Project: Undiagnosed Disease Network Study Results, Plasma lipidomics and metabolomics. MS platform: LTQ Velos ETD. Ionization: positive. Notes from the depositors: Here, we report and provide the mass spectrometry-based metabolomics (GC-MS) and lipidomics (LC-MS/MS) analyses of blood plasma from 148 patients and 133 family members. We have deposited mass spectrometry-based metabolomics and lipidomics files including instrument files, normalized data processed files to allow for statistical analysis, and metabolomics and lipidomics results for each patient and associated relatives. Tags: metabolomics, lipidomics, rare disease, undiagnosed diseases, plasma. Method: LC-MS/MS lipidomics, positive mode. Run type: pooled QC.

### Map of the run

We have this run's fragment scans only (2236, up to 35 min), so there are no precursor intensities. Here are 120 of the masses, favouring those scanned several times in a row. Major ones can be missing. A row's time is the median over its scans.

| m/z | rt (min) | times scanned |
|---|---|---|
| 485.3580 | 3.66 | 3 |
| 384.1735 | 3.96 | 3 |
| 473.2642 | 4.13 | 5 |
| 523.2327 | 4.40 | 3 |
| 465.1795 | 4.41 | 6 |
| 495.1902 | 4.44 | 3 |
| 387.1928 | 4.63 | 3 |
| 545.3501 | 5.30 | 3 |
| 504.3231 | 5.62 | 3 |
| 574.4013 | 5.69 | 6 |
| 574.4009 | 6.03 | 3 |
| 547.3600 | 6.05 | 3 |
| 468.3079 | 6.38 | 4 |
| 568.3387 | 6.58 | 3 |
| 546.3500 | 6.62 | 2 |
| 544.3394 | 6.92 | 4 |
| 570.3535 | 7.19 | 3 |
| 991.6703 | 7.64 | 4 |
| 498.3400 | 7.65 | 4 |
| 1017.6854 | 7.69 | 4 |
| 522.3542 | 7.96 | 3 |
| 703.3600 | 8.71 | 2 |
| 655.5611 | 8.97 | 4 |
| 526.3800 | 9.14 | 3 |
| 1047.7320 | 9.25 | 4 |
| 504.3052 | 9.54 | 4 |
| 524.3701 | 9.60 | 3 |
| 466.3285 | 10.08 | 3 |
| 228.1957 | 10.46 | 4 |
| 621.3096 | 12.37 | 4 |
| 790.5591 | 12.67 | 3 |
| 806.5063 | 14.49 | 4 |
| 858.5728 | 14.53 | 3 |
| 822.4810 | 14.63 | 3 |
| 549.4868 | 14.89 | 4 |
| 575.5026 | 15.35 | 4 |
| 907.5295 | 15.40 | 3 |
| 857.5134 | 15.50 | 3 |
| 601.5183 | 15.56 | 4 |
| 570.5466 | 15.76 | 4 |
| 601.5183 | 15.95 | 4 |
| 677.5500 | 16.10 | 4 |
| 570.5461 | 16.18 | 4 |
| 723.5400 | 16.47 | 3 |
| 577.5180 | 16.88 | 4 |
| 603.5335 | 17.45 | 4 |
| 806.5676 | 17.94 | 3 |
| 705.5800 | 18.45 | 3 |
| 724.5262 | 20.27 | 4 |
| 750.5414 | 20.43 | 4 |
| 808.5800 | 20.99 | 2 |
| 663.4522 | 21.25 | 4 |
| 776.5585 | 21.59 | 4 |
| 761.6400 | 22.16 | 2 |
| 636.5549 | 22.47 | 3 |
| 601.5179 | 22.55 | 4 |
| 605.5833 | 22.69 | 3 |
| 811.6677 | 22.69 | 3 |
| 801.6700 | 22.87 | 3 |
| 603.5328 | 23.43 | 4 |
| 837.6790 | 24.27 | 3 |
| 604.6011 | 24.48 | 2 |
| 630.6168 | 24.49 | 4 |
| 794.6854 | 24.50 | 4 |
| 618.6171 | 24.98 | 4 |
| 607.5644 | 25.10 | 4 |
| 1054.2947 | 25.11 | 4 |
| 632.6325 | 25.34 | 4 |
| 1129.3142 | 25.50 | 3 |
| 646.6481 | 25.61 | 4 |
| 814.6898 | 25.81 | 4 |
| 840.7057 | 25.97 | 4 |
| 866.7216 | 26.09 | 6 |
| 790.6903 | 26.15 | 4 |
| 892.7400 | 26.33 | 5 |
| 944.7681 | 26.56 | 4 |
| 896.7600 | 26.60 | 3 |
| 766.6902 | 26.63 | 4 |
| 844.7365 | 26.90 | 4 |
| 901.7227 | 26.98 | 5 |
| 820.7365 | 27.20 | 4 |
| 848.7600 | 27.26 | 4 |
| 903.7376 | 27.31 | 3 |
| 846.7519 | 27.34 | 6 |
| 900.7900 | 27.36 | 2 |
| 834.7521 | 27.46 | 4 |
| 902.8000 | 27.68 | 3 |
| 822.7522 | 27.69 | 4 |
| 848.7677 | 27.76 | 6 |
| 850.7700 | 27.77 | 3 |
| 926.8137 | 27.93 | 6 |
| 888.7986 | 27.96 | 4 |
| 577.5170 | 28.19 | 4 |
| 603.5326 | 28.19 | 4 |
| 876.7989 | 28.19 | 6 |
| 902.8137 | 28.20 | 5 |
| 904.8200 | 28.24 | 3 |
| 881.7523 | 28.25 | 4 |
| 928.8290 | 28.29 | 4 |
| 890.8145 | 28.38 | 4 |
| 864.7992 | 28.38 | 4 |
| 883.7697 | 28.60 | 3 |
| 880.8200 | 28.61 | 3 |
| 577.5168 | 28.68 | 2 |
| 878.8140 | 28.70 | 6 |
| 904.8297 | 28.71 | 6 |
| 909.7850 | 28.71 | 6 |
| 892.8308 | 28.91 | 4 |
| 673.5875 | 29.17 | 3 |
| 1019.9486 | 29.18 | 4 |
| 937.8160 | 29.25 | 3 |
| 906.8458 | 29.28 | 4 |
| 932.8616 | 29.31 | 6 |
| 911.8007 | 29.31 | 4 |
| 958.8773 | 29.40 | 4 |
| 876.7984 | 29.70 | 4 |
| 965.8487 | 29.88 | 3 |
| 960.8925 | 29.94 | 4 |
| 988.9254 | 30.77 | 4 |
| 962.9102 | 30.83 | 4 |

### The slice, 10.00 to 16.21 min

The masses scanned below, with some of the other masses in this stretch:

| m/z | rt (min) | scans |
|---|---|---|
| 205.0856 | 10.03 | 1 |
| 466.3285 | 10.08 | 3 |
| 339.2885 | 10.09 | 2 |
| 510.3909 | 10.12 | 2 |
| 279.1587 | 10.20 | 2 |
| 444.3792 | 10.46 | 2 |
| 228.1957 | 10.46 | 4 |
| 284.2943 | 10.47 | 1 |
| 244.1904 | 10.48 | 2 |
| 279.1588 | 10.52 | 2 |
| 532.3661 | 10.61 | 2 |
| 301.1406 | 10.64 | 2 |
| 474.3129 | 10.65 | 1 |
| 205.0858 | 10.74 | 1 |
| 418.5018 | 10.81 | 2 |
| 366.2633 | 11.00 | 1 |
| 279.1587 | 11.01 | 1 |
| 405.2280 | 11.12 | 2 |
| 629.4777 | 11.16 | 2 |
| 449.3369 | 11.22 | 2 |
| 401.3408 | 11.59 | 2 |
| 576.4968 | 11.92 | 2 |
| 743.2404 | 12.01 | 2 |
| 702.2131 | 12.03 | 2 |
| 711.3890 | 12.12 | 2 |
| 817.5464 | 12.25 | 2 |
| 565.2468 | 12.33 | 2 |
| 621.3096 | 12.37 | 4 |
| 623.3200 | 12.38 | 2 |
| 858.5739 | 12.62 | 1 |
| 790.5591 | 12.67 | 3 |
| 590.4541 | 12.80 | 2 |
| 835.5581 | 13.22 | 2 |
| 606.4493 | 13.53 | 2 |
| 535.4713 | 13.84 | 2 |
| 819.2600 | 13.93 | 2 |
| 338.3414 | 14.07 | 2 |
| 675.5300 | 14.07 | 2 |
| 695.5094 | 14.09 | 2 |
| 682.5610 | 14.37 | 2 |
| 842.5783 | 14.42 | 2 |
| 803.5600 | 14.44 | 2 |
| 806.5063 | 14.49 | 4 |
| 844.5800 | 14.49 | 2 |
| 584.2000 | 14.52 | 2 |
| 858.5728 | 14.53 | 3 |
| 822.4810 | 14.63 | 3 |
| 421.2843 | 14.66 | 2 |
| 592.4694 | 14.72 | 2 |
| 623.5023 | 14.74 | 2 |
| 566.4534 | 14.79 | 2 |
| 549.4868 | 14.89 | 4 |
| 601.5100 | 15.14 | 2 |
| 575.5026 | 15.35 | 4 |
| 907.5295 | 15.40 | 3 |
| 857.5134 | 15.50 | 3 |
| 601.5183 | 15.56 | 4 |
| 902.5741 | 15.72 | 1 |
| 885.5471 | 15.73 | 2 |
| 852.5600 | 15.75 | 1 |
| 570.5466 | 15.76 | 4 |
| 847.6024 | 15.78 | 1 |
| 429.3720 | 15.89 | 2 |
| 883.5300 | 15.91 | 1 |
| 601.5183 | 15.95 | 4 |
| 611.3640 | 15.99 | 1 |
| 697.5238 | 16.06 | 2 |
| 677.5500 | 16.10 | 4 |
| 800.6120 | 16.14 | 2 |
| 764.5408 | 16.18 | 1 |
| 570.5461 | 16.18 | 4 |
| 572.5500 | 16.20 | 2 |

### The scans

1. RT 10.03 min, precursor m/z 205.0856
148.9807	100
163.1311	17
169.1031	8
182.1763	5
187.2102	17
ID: Best ion formula, uncertain: C12H13O3+. A better scan would help confirm this. Some main peaks are unassigned, so the spectrum may be mixed.

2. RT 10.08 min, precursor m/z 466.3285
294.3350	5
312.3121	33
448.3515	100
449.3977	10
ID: Ion formula C23H49NO6P+; adduct and structure open. A better scan would help confirm this. Some main peaks are unassigned, so the spectrum may be mixed.

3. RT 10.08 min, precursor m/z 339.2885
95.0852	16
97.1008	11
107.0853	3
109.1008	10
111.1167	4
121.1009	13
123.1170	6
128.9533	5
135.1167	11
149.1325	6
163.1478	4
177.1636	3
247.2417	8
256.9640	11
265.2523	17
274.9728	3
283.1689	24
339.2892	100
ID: Ion formula C21H39O3+; adduct and structure open. Estimated probability 1.00.
Assigned peaks:
  339.2892 = C21H39O3+ precursor
  265.2523 = C18H33O+ (C3H6O2 lost)
  247.2417 = C18H31+ (C3H8O3 lost)
  177.1636 = C13H21+ (C8H18O3 lost)
  163.1478 = C12H19+ (C9H20O3 lost)
  149.1325 = C11H17+ (C10H22O3 lost)
  135.1167 = C10H15+
  123.1170 = C9H15+
  121.1009 = C9H13+
  111.1167 = C8H15+
  109.1008 = C8H13+
  107.0853 = C8H11+
  97.1008 = C7H13+
  95.0852 = C7H11+

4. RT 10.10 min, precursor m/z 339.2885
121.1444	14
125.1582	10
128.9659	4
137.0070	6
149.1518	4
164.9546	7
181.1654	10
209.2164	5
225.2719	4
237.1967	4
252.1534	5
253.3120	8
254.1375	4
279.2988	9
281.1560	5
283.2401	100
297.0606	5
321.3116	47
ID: Ion formula C21H39O3+; adduct and structure open. A better scan would help confirm this.

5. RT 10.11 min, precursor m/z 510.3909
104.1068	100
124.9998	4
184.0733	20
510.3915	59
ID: Likely the lipid LPC O-18:0 (C26H56NO6P, [M+H]+). Estimated probability 0.75.
Assigned peaks:
  510.3915 = C26H57NO6P+ precursor
  184.0733 = C5H15NO4P+
  104.1068 = C5H14NO+

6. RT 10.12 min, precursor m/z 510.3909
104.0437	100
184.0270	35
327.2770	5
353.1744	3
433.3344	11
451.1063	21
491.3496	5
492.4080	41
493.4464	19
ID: Best ion formula, uncertain: C26H57NO6P+. A better scan would help confirm this. Some main peaks are unassigned, so the spectrum may be mixed.

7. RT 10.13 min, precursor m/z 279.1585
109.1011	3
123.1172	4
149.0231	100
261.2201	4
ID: Tentatively Dibutyl phthalate, CCCCOC(=O)c1ccccc1C(=O)OCCCC or a related isomer (C16H22O4, [M+H]+). Estimated probability 0.51. Likely class: Benzene and substituted derivatives.
Assigned peaks:
  149.0231 = C8H5O3+ (C8H18O lost)
  123.1172 = C9H15+ (C7H8O4 lost)

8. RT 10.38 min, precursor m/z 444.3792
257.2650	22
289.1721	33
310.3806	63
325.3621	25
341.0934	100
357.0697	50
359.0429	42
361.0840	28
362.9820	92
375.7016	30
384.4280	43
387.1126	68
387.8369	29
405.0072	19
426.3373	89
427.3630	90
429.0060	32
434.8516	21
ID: Likely siloxane background ion. A better scan would help confirm this. Estimated probability 0.93.

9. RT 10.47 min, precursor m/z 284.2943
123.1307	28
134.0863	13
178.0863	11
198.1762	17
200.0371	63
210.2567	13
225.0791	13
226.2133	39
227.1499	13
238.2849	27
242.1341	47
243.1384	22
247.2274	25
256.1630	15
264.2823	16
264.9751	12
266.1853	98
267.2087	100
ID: Best ion formula, uncertain: C18H38NO+.

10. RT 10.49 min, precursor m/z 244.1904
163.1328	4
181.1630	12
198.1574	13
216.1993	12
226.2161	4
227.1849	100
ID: Ion formula C13H26NO3+; adduct and structure open. A better scan would help confirm this. Some main peaks are unassigned, so the spectrum may be mixed.

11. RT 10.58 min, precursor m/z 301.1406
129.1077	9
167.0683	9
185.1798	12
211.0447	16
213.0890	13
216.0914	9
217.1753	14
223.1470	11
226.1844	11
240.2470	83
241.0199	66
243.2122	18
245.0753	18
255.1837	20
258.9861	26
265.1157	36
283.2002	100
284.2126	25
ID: Best ion formula, uncertain: C16H22NaO4+. Some main peaks are unassigned, so the spectrum may be mixed.

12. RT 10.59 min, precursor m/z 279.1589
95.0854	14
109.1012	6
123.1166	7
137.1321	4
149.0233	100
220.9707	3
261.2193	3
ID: Tentatively Dibutyl phthalate, CCCCOC(=O)c1ccccc1C(=O)OCCCC or a related isomer (C16H22O4, [M+H]+). Estimated probability 0.50. Likely class: Benzene and substituted derivatives.
Assigned peaks:
  149.0233 = C8H5O3+ (C8H18O lost)
  137.1321 = C10H17+ (C6H6O4 lost)
  123.1166 = C9H15+ (C7H8O4 lost)
  109.1012 = C8H13+ (C8H10O4 lost)
  95.0854 = C7H11+ (C9H12O4 lost)

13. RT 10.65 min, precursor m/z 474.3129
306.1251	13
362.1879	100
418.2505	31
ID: Best ion formula, uncertain: C28H45NO3P+. Estimated probability 0.72. Likely class: Benzene and substituted derivatives.
Candidates for C28H44NO3P [M+H]+, with the chance of each:
  CC(C)(C)c1ccc(OP(N)(=O)Oc2ccc(C(C)(C)C)cc2C(C)(C)C)c(C(C)(C)C)c1 (in silico) 18%
  none of these 82%
Assigned peaks:
  418.2505 = C24H37NO3P+ (C4H8 lost)
  362.1879 = C20H29NO3P+ (C8H16 lost)
  306.1251 = C16H21NO3P+ (C12H24 lost)

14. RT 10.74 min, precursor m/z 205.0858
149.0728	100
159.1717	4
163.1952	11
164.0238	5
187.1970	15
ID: Best ion formula, uncertain: C12H13O3+. A better scan would help confirm this. Some main peaks are unassigned, so the spectrum may be mixed.

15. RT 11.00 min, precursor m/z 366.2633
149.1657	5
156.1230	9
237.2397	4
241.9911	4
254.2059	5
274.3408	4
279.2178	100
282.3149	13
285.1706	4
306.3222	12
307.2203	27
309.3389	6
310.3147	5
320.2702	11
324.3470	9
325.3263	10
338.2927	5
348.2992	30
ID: Best ion formula, uncertain: C21H36NO4+. Estimated probability 0.66.
Assigned peaks:
  279.2178 = C17H29NO2+•

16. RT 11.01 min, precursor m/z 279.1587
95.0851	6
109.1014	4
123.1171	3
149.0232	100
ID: Tentatively Dibutyl phthalate, CCCCOC(=O)c1ccccc1C(=O)OCCCC or a related isomer (C16H22O4, [M+H]+). Estimated probability 0.51. Likely class: Benzene and substituted derivatives.
Assigned peaks:
  149.0232 = C8H5O3+ (C8H18O lost)
  95.0851 = C7H11+ (C9H12O4 lost)

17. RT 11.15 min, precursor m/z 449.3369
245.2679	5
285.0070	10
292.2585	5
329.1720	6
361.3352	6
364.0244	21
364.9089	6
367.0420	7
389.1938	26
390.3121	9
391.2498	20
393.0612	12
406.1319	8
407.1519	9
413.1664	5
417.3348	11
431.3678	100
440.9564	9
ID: Best ion formula, uncertain: C26H45N2O4+. A better scan would help confirm this. Some main peaks are unassigned, so the spectrum may be mixed.

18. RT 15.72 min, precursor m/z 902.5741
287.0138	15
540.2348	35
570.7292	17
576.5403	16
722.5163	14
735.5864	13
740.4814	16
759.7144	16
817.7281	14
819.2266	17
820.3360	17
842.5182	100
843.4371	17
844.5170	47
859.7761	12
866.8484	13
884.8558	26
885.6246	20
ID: Best ion formula, uncertain: C47H85NO13P+. Another ion of the same compound would help confirm this.

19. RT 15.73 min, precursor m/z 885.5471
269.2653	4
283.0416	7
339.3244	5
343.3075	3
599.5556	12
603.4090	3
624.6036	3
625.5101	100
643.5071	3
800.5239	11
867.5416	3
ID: Likely the lipid PI 38:5 (C47H81O13P, [M+H]+). Estimated probability 0.79.
Assigned peaks:
  599.5556 = C44H71+
  339.3244 = C22H43O2+
  283.0416 = C5H16O11P+

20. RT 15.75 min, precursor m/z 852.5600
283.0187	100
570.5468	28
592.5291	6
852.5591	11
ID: Best ion formula, uncertain: C48H79NNaO10+. Another ion of the same compound would help confirm this.

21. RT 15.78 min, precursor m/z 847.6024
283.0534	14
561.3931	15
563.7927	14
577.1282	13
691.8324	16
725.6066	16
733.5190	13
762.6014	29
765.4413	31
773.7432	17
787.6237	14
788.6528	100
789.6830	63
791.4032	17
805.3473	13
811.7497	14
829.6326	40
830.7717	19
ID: Best ion formula, uncertain: C48H83N2O10+. A better scan would help confirm this. Some main peaks are unassigned, so the spectrum may be mixed.

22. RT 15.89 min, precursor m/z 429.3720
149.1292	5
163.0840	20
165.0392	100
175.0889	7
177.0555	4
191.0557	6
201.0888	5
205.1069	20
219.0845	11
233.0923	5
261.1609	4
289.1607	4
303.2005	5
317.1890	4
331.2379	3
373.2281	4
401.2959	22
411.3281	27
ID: Ion formula C29H49O2+; adduct and structure open. A better scan would help confirm this. Some main peaks are unassigned, so the spectrum may be mixed.

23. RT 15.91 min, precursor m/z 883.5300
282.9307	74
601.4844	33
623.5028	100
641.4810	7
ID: Tentatively the lipid PI 38:6 (C47H79O13P, [M+H]+). A better scan would help confirm this. Estimated probability 0.67.
Assigned peaks:
  601.4844 = C38H65O5+

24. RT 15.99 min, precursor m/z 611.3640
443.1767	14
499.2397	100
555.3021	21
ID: Best ion formula, uncertain: C40H52O3P+. Estimated probability 0.66. Likely class: Benzene and substituted derivatives.
Candidates for C40H51O3P [M+H]+, with the chance of each:
  CC(C)(C)c1ccc(OP(Oc2ccc(-c3ccccc3)cc2)Oc2ccc(C(C)(C)C)cc2C(C)(C)C)c(C(C)(C)C)c1 (in silico) 10%
  none of these 90%
Assigned peaks:
  555.3021 = C36H44O3P+ (C4H8 lost)
  499.2397 = C32H36O3P+ (C8H16 lost)
  443.1767 = C28H28O3P+ (C12H24 lost)

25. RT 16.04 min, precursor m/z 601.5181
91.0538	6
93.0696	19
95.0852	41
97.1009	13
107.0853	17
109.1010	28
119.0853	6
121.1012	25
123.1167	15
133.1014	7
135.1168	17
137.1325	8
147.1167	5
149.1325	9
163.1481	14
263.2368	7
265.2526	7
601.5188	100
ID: Ion C39H69O4+, likely [M+H-H2O]+ of C39H70O5; structure open. Estimated probability 0.82.
Assigned peaks:
  601.5188 = C39H69O4+ precursor
  265.2526 = C18H33O+
  263.2368 = C18H31O+
  163.1481 = C12H19+
  149.1325 = C11H17+
  147.1167 = C11H15+
  137.1325 = C10H17+
  135.1168 = C10H15+
  133.1014 = C10H13+
  123.1167 = C9H15+
  121.1012 = C9H13+
  119.0853 = C9H11+
  109.1010 = C8H13+
  107.0853 = C8H11+
  97.1009 = C7H13+
  95.0852 = C7H11+
  93.0696 = C7H9+
  91.0538 = C7H7+

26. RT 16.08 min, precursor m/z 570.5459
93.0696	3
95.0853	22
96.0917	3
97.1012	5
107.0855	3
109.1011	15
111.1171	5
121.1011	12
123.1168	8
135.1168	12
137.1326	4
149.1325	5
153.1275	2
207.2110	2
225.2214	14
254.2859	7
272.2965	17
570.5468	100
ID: Small ions: 153.1275 C10H17O+, 149.1325 C11H17+, 137.1326 C10H17+, 135.1168 C10H15+, 123.1168 C9H15+, 121.1011 C9H13+, 111.1171 C8H15+, 109.1011 C8H13+, 107.0855 C8H11+, 97.1012 C7H13+, 95.0853 C7H11+, 93.0696 C7H9+. No formula scored well. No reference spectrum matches.

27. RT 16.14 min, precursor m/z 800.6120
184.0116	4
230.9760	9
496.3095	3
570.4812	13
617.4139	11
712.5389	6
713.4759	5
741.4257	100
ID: Best ion formula, uncertain: C45H87NO8P+. A better scan would help confirm this. Some main peaks are unassigned, so the spectrum may be mixed.

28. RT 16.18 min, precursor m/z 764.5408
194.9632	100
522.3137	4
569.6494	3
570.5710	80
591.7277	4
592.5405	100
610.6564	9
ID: Best ion formula, uncertain: C40H79NO10P+. A better scan would help confirm this. Estimated probability 0.79.
Assigned peaks:
  592.5405 = C34H75NO4P+ (C6H4O6 lost)

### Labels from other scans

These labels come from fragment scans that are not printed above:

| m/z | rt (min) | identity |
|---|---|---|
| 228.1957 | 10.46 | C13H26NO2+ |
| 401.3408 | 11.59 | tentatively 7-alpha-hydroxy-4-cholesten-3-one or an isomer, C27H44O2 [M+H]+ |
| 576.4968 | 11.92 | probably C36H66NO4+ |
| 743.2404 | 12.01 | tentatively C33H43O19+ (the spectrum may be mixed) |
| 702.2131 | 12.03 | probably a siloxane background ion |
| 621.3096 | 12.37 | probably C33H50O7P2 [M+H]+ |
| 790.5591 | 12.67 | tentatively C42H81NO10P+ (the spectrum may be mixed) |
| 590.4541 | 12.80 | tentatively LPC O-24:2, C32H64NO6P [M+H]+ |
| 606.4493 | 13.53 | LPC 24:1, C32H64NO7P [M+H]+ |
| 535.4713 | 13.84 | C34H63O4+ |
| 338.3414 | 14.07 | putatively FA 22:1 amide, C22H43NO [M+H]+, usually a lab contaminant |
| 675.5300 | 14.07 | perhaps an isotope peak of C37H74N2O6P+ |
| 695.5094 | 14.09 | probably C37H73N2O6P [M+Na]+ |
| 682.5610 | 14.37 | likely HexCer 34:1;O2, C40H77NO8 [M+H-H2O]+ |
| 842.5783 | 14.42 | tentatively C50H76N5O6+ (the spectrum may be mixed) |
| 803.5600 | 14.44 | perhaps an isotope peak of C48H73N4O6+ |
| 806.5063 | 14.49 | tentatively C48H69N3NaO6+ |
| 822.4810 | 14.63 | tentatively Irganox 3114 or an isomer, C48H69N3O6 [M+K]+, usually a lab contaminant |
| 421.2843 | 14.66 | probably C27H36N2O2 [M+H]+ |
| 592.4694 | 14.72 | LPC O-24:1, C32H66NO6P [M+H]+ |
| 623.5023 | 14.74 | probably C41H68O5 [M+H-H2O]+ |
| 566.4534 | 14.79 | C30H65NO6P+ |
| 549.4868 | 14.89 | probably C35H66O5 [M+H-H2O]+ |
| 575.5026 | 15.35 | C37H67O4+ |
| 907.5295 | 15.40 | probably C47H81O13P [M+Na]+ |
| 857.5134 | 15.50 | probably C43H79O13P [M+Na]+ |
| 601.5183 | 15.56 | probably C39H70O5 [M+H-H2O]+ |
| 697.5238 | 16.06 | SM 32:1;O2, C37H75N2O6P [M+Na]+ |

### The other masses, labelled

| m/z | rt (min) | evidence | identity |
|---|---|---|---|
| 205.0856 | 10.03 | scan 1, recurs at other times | tentatively C12H13O3+ (the spectrum may be mixed) (perhaps background, or a peak's tail) |
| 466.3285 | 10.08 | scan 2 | probably C23H49NO6P+ (the spectrum may be mixed) |
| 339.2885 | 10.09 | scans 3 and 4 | C21H39O3+ |
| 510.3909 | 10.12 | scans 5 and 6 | likely LPC O-18:0, C26H56NO6P [M+H]+ |
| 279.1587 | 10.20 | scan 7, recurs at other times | tentatively Dibutyl phthalate or an isomer, C16H22O4 [M+H]+, usually a lab contaminant (perhaps background, or a peak's tail) |
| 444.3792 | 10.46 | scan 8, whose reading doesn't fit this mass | no label |
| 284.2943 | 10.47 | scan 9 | tentatively C18H38NO+ |
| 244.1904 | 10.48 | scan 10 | probably C13H26NO3+ (the spectrum may be mixed) |
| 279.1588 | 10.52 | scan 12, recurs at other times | tentatively Dibutyl phthalate or an isomer, C16H22O4 [M+H]+, usually a lab contaminant (perhaps background, or a peak's tail) |
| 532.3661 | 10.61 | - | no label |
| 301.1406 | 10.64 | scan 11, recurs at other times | tentatively C16H22NaO4+ (the spectrum may be mixed) (perhaps background, or a peak's tail) |
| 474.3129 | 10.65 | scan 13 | tentatively C28H45NO3P+ |
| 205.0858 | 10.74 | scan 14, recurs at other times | tentatively C12H13O3+ (the spectrum may be mixed) (perhaps background, or a peak's tail) |
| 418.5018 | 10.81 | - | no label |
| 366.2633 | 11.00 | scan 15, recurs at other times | tentatively C21H36NO4+ (perhaps background, or a peak's tail) |
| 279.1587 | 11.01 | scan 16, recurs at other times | tentatively Dibutyl phthalate or an isomer, C16H22O4 [M+H]+, usually a lab contaminant (perhaps background, or a peak's tail) |
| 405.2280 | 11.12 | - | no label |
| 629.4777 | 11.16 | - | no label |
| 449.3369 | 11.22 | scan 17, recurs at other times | tentatively C26H45N2O4+ (the spectrum may be mixed) (perhaps background, or a peak's tail) |
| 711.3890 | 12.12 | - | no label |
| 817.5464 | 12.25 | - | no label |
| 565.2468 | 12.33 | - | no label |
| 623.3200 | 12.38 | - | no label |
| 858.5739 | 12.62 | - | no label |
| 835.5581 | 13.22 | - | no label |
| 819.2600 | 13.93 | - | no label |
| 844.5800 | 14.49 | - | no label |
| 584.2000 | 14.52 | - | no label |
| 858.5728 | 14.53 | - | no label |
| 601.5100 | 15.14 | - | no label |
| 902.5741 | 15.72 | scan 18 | tentatively C47H85NO13P+ |
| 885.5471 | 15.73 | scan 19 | likely PI 38:5, C47H81O13P [M+H]+ |
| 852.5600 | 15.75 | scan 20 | tentatively C48H79NNaO10+ |
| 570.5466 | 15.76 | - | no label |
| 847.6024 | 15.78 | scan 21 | tentatively C48H83N2O10+ (the spectrum may be mixed) |
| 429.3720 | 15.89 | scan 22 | probably C29H49O2+ (the spectrum may be mixed) |
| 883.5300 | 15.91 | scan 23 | tentatively PI 38:6, C47H79O13P [M+H]+ |
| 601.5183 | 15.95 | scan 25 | probably C39H70O5 [M+H-H2O]+ |
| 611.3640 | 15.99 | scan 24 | tentatively C40H52O3P+ |
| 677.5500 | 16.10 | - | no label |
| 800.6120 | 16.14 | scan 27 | tentatively C45H87NO8P+ (the spectrum may be mixed) |
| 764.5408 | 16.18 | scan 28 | tentatively C40H79NO10P+ |
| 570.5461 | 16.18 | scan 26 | no label |
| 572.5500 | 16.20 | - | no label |